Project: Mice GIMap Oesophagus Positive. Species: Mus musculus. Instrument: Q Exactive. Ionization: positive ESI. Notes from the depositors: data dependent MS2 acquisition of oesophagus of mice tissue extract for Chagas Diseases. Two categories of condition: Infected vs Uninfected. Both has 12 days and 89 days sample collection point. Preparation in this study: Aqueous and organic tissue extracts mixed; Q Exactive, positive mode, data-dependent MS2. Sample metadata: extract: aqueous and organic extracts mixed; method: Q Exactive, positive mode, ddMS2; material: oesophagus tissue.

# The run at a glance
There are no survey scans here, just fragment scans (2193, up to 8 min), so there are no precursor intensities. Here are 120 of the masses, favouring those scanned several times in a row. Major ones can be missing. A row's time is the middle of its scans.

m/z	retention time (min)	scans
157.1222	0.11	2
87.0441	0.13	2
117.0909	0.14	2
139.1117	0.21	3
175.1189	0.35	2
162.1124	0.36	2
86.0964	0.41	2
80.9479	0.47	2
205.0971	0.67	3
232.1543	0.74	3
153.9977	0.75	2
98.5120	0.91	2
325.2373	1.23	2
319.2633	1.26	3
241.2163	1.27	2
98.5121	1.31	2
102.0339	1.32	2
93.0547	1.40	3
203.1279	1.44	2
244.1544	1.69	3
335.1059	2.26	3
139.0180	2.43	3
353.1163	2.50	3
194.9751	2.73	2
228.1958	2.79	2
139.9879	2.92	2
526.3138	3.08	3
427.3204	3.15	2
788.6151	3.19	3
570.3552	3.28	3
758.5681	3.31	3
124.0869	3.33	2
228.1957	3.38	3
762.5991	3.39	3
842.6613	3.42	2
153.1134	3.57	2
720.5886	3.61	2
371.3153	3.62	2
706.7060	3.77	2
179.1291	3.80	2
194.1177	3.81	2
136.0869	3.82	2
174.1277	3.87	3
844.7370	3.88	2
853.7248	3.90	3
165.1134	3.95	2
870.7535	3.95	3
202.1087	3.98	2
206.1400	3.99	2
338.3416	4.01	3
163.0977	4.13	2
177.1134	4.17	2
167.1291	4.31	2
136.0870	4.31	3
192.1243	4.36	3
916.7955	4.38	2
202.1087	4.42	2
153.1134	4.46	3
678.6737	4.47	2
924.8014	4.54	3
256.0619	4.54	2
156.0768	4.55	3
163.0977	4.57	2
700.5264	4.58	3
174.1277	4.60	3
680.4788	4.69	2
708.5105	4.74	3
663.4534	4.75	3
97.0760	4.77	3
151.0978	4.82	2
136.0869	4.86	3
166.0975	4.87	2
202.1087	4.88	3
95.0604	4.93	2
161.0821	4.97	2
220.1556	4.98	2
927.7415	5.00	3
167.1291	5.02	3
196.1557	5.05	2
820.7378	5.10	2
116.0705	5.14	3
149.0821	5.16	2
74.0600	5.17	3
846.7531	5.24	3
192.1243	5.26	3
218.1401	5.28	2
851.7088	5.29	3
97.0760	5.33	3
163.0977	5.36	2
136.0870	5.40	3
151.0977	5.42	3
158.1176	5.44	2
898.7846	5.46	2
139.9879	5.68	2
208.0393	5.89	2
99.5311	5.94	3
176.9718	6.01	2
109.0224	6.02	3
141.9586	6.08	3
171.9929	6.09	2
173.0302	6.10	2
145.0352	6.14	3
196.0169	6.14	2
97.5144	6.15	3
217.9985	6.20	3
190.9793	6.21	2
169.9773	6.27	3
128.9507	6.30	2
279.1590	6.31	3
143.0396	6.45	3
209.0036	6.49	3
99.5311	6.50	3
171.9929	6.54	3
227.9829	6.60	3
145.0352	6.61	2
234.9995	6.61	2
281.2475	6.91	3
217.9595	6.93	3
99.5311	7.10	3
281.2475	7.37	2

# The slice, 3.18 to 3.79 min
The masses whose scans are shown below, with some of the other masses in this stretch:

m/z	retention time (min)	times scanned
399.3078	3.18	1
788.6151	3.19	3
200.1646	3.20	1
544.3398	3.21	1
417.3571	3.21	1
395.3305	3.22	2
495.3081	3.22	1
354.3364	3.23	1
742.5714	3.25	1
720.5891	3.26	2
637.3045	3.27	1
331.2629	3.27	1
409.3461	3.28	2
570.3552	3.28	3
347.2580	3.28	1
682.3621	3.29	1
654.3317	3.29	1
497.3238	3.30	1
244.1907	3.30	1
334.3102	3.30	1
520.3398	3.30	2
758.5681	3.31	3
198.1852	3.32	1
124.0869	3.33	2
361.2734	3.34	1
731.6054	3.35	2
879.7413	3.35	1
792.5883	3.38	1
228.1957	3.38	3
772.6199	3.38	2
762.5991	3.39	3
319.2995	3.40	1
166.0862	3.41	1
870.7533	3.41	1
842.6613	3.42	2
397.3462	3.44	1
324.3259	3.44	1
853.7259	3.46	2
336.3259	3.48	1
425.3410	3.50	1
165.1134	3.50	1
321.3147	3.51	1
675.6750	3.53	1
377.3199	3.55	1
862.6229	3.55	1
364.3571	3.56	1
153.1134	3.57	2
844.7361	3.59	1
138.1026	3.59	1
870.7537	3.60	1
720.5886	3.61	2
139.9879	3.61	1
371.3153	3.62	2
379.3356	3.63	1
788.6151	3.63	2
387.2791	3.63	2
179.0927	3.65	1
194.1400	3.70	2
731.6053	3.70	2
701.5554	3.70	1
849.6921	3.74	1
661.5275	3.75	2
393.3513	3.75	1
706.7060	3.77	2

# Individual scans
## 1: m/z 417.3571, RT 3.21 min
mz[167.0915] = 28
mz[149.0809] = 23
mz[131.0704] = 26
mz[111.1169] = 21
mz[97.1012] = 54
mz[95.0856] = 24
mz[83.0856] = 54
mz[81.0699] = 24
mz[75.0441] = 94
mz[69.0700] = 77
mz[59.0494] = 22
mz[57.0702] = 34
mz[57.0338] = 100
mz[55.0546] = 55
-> Assigned product ions: 97.1012 C7H13+, 83.0856 C6H11+, 75.0441 C3H7O2+, 69.0700 C5H9+, 57.0338 C3H5O+, 55.0546 C4H7+. Likely formula C24H48O5 ([M+H]+, ion C24H49O5+). Class: Glycerolipids.
Candidates for C24H48O5 [M+H]+, with the chance of each:
CCCCCCCCC=CCCCCCCCCOCC(O)COCC(O)CO (0.44)
CCCCCCCCC=CCCCCCCCCOC(CO)COCC(O)CO (0.12)
none of these (0.44)

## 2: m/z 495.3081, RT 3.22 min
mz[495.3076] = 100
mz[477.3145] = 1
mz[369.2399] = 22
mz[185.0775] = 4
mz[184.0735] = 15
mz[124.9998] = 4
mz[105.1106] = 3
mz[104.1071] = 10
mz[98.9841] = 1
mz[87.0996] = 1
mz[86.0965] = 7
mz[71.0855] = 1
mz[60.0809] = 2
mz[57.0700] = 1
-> Fragments with one fitting formula: 104.1071 C5H14NO+, 86.0965 C5H12N+, 60.0809 C3H10N+, 57.0700 C4H9+. Possible markers: 104.1071 (choline).

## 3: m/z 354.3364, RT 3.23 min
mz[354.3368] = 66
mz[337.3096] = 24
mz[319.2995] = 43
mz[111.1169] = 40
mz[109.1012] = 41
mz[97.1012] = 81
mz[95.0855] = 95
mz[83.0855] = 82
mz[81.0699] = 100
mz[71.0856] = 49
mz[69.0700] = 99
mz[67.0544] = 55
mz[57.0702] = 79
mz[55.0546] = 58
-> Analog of FA 22:1 amide; mass difference +15.9949, +O. That gives C22H43NO2 ([M+H]+). Reads as an extra oxygen (hydroxylated or oxidized form). The link is tentative.

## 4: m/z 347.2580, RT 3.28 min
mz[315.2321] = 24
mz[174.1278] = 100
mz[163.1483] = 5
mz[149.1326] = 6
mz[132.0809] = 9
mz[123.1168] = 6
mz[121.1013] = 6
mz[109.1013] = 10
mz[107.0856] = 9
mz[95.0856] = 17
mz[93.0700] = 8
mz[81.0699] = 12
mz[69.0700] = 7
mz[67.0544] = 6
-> Tentative composition C22H35O3+. Some main peaks are unassigned, so the spectrum may be mixed.

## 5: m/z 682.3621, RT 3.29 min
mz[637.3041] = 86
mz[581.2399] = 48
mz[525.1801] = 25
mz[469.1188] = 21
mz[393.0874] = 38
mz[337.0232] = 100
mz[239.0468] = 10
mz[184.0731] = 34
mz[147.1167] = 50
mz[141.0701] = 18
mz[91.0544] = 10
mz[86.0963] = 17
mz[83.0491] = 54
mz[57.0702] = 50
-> Tentative formulas, best first: C35H56NO10S+, score 0.18. Neutral losses: C2H7N to 637.3041. Fragments with one fitting formula: 147.1167 C11H15+, 141.0701 C11H9+, 86.0963 C5H12N+, 83.0491 C5H7O+, 57.0702 C4H9+.

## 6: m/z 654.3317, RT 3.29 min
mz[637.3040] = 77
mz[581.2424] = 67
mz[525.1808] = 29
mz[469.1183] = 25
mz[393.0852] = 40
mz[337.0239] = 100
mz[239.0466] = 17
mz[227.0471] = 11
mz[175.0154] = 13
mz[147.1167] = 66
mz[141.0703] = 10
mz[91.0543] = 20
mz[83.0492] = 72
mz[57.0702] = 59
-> Peaks explained: 637.3040 C33H51O8P2+, 581.2424 C29H43O8P2+, 337.0239 C11H15O8P2+, 83.0492 C5H7O+. [M+NH4]+ of C33H50O8P2; best candidate, uncertain: CC(C)(C)c1ccc(OP2(=O)OCC3(CO2)COP(=O)(Oc2ccc(C(C)(C)C)cc2C(C)(C)C)OC3)c(C(C)(C)C)c1.
Candidates for C33H50O8P2 [M+NH4]+, with the chance of each:
CC(C)(C)c1ccc(OP2(=O)OCC3(CO2)COP(=O)(Oc2ccc(C(C)(C)C)cc2C(C)(C)C)OC3)c(C(C)(C)C)c1 (0.51)
none of these (0.49)

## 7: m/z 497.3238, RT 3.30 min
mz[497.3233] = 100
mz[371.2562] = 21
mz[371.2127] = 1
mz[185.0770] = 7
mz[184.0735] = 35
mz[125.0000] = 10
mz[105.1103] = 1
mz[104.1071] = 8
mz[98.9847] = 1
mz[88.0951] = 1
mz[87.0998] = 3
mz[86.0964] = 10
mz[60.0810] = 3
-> Fragments with one fitting formula: 104.1071 C5H14NO+, 86.0964 C5H12N+, 60.0810 C3H10N+. Possible markers: 104.1071 (choline).

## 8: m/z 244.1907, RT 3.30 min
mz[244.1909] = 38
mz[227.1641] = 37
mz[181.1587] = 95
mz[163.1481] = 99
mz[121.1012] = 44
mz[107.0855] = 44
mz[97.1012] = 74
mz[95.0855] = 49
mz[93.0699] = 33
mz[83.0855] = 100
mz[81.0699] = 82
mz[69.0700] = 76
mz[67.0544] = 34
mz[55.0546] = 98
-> Assigned product ions: 163.1481 C12H19+, 83.0855 C6H11+, 55.0546 C4H7+. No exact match. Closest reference: Brassylic acid, O=C(O)CCCCCCCCCCCC(=O)O ([M+H]+ 245.1747), shifted by -0.9840 (+HN -O). Formula C13H25NO3, [M+H]+. Probably O replaced by NH (such as acid to amide); the site is not known.

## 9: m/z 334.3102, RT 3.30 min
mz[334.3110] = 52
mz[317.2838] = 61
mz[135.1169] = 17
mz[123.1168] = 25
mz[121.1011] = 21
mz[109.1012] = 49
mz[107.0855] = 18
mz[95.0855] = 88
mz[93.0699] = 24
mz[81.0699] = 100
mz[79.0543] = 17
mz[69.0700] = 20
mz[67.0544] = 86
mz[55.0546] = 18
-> Fragment formulas: 317.2838 C22H37O+, 123.1168 C9H15+, 109.1012 C8H13+, 95.0855 C7H11+, 81.0699 C6H9+, 67.0544 C5H7+. Ion formula C22H40NO+; adduct and structure open. Class: Fatty Acyls.

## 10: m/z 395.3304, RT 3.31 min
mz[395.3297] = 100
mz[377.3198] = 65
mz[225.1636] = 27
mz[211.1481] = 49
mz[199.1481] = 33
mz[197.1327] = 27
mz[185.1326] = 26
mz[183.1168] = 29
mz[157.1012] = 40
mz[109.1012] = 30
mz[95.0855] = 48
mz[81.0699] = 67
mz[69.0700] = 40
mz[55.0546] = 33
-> Fragments: 377.3198 C28H41+, 211.1481 C16H19+, 95.0855 C7H11+, 81.0699 C6H9+. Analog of Ergosterol (CC(C)C(C)C=CC(C)C1CCC2C3=CC=C4CC(O)CCC4(C)C3CCC21C); mass difference -2.0157, -H2. Formula C28H42O, [M+H]+. Suggests two fewer hydrogens (one more ring or double bond). Treat the relationship as a lead only.

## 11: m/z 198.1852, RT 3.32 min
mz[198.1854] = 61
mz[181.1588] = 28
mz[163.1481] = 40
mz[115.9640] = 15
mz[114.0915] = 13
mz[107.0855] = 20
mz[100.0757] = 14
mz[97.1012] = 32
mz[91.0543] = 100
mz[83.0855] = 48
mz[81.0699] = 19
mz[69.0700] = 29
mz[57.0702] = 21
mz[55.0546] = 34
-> Fragments: 91.0543 C7H7+, 83.0855 C6H11+. Ion formula C12H24NO+; adduct and structure open. Class: Fatty Acyls.

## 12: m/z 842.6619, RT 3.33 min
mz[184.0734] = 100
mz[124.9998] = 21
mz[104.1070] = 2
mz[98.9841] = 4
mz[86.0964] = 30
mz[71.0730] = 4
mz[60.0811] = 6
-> Peaks explained: 184.0734 C5H15NO4P+, 124.9998 C2H6O4P+, 86.0964 C5H12N+, 60.0811 C3H10N+. Fragments are those of a phosphatidylcholine. Mass fits PC 40:2, C48H92NO8P, as [M+H]+. Only the total of carbons and double bonds is known.

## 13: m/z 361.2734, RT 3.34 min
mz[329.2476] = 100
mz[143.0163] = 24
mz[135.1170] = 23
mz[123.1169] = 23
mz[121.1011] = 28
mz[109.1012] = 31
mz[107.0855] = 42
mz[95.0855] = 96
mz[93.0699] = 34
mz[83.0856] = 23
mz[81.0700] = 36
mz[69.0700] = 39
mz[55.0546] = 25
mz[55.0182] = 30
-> Fragments: 329.2476 C22H33O2+, 107.0855 C8H11+, 95.0855 C7H11+, 69.0700 C5H9+. Tentative composition C23H37O3+.
Candidates for C23H36O3 [M+H]+, with the chance of each:
CCC(C=CC(C)C1CCC2C3=CC(=O)OC3(OC)CCC21C)C(C)C (0.31)
none of these (0.69)

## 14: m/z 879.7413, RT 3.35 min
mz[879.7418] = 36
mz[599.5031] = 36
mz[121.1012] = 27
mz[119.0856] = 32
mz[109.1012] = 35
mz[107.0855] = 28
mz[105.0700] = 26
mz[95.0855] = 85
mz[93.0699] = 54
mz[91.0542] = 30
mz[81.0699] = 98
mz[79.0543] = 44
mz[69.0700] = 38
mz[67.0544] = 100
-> Peaks explained: 95.0855 C7H11+, 81.0699 C6H9+, 67.0544 C5H7+. Likely formula C55H100O6 ([M+Na]+, ion C55H100NaO6+). Class: Glycerolipids.

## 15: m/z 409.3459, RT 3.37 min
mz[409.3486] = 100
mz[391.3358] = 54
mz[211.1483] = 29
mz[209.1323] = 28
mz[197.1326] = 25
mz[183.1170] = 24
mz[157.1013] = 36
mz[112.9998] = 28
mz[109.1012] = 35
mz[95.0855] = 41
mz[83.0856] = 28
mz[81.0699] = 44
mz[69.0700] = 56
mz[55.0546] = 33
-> Fragments: 391.3358 C29H43+, 69.0700 C5H9+. Ion formula C29H45O+; adduct and structure open.

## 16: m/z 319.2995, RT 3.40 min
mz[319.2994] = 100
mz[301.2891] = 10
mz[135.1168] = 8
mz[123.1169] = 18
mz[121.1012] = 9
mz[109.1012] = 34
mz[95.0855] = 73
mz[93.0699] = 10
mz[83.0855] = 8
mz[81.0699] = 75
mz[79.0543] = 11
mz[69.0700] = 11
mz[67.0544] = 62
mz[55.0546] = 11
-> Assigned product ions: 123.1169 C9H15+, 109.1012 C8H13+, 95.0855 C7H11+, 81.0699 C6H9+, 69.0700 C5H9+, 67.0544 C5H7+. Ion formula C22H39O+; adduct and structure open. Class: Fatty Acyls.

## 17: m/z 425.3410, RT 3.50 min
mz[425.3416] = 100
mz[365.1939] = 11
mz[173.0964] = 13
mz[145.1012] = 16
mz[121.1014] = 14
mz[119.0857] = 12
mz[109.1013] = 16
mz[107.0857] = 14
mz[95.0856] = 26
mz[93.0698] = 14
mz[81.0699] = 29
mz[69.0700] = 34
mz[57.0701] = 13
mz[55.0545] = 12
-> Peaks explained: 109.1013 C8H13+, 95.0856 C7H11+, 81.0699 C6H9+, 69.0700 C5H9+. Ion formula C29H45O2+; adduct and structure open.

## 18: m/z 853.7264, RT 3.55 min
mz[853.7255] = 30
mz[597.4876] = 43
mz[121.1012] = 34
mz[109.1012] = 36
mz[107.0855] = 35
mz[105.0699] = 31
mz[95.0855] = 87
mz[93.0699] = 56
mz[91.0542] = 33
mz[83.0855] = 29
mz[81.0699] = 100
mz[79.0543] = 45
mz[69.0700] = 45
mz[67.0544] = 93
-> Fragment formulas: 81.0699 C6H9+, 67.0544 C5H7+. Likely formula C53H98O6 ([M+Na]+, ion C53H98NaO6+).

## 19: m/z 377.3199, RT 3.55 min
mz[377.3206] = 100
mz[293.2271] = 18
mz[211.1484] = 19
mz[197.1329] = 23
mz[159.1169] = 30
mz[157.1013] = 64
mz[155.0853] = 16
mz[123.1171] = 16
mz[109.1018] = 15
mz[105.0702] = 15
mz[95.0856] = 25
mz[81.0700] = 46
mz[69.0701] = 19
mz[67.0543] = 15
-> Fragments: 159.1169 C12H15+, 157.1013 C12H13+, 95.0856 C7H11+, 81.0700 C6H9+. Ion formula C28H41+; adduct and structure open. Class: Steroids and steroid derivatives.

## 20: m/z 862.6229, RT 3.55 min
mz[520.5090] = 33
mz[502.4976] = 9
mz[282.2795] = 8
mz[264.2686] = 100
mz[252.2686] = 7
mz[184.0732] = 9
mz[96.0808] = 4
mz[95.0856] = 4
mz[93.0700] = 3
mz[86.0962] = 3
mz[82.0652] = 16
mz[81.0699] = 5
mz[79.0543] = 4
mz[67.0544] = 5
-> [M+H]+ of C46H87NO13. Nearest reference: Hex2Cer 18:1;O2/16:0; the fit is partial.

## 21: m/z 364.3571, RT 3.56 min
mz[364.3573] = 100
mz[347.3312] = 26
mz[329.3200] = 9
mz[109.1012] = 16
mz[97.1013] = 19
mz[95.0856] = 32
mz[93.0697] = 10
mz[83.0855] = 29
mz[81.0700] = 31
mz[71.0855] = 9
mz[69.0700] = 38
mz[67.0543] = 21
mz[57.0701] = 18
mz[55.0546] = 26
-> Assigned product ions: 95.0856 C7H11+, 83.0855 C6H11+, 81.0700 C6H9+, 69.0700 C5H9+. Ion formula C24H46NO+; adduct and structure open.

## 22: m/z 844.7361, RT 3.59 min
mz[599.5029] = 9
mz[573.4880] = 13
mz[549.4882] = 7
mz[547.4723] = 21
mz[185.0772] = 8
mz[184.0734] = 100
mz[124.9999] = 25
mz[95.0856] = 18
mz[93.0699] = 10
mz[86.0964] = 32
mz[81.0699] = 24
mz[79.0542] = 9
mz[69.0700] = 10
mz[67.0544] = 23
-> Assigned product ions: 547.4723 C35H63O4+, 86.0964 C5H12N+, 81.0699 C6H9+, 67.0544 C5H7+. Precursor ion composition C53H98NO6+; no structure assigned.

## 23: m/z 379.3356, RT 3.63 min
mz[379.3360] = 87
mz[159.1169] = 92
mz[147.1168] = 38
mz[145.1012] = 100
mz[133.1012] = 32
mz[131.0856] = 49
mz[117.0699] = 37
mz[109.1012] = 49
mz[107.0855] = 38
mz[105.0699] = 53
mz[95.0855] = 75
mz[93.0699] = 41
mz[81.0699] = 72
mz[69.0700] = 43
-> Assigned product ions: 159.1169 C12H15+, 145.1012 C11H13+, 95.0855 C7H11+. Ion formula C28H43+; adduct and structure open. Class: Steroids and steroid derivatives.

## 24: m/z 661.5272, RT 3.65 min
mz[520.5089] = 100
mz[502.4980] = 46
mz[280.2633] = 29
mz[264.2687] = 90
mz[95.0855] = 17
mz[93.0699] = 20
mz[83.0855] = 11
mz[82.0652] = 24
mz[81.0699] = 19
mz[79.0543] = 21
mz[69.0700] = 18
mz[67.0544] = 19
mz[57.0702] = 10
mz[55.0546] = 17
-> Likely the lipid PE-Cer 34:1;O2 (C36H73N2O6P, [M+H]+).

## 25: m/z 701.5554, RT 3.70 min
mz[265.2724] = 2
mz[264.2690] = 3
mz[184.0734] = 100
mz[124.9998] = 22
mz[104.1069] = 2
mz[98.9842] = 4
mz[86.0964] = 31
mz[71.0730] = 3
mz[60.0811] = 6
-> Fragments with one fitting formula: 86.0964 C5H12N+, 60.0811 C3H10N+.

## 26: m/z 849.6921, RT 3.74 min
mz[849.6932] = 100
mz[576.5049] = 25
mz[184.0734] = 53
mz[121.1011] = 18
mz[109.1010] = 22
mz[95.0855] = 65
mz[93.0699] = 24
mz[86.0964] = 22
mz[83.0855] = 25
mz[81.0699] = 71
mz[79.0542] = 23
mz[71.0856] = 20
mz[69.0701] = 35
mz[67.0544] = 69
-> Fragments with one fitting formula: 95.0855 C7H11+, 83.0855 C6H11+, 81.0699 C6H9+, 69.0701 C5H9+, 67.0544 C5H7+.

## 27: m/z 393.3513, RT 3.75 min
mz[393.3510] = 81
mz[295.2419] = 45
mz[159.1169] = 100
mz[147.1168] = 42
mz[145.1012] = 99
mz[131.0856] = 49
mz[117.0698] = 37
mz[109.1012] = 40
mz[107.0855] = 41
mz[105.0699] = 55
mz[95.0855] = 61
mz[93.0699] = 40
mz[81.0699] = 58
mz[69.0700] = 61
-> Fragments: 159.1169 C12H15+, 145.1012 C11H13+. Tentative composition C29H45+.

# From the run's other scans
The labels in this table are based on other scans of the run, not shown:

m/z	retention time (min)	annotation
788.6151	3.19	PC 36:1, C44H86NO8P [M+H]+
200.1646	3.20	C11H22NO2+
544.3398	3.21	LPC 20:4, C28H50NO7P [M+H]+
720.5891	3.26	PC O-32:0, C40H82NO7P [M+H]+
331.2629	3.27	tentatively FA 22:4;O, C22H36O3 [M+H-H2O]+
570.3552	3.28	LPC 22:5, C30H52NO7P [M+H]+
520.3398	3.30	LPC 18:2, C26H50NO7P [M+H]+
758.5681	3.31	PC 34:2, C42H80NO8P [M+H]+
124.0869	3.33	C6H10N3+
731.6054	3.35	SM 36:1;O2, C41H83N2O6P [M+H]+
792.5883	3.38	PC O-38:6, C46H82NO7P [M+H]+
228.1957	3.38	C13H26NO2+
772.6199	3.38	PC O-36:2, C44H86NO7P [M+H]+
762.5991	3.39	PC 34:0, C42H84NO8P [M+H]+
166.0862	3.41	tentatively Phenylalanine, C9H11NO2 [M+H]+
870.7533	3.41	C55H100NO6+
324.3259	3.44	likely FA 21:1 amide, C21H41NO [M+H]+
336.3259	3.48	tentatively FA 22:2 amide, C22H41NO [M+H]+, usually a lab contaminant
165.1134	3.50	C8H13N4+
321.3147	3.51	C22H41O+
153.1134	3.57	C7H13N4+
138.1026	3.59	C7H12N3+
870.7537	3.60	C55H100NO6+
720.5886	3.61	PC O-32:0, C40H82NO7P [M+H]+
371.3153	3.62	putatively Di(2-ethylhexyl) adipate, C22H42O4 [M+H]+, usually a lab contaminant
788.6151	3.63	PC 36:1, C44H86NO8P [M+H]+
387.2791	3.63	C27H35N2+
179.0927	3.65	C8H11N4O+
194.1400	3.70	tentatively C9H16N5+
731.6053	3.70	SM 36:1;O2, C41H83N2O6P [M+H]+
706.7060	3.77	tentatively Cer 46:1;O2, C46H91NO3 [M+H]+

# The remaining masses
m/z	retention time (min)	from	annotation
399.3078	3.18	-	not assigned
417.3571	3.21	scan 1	probably C24H48O5 [M+H]+
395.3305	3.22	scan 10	probably C28H42O [M+H]+
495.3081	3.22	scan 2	not assigned
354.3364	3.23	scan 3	probably C22H43NO2 [M+H]+
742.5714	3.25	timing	probably [M+Na]+ of the molecule that gives 720.5891 (PC O-32:0)
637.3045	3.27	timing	probably [M+H]+ of the molecule that gives 654.3317 (C33H50O8P2), usually a lab contaminant
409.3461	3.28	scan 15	C29H45O+
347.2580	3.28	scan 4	tentatively C22H35O3+ (the spectrum may be mixed)
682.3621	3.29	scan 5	not assigned
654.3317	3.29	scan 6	tentatively CC(C)(C)c1ccc(OP2(=O)OCC3(CO2)COP(=O)(Oc2ccc(C(C)(C)C)cc2C(C)(C)C)OC3)c(C(C)(C)C)c1, C33H50O8P2 [M+NH4]+, usually a lab contaminant
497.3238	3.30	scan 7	not assigned
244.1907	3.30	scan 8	probably C13H25NO3 [M+H]+
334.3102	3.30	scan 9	C22H40NO+
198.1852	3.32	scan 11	C12H24NO+
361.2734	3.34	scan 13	tentatively C23H37O3+
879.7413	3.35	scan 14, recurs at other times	probably C55H100O6 [M+Na]+ (perhaps background, or a peak's tail)
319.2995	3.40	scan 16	C22H39O+
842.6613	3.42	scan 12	PC 40:2, C48H92NO8P [M+H]+
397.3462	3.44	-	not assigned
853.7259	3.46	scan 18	probably C53H98O6 [M+Na]+
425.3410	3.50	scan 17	C29H45O2+
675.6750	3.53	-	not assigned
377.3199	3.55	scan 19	C28H41+
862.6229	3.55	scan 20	tentatively Hex2Cer 18:1;O2/16:0 or an isomer, C46H87NO13 [M+H]+
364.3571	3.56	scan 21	C24H46NO+
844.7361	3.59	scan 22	C53H98NO6+
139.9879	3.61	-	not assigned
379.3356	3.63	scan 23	C28H43+
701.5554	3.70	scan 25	not assigned
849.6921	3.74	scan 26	not assigned
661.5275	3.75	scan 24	likely PE-Cer 34:1;O2, C36H73N2O6P [M+H]+
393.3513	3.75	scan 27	tentatively C29H45+

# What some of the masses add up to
- At 3.26 min, 2 masses probably come from one molecule, PC O-32:0 (C40H82NO7P): 720.5891 [M+H]+ and 742.5714 [M+Na]+.
- At 3.29 min, 2 masses probably come from one molecule, tentatively CC(C)(C)c1ccc(OP2(=O)OCC3(CO2)COP(=O)(Oc2ccc(C(C)(C)C)cc2C(C)(C)C)OC3)c(C(C)(C)C)c1 (C33H50O8P2), usually a lab contaminant: 654.3317 [M+NH4]+ and 637.3045 [M+H]+.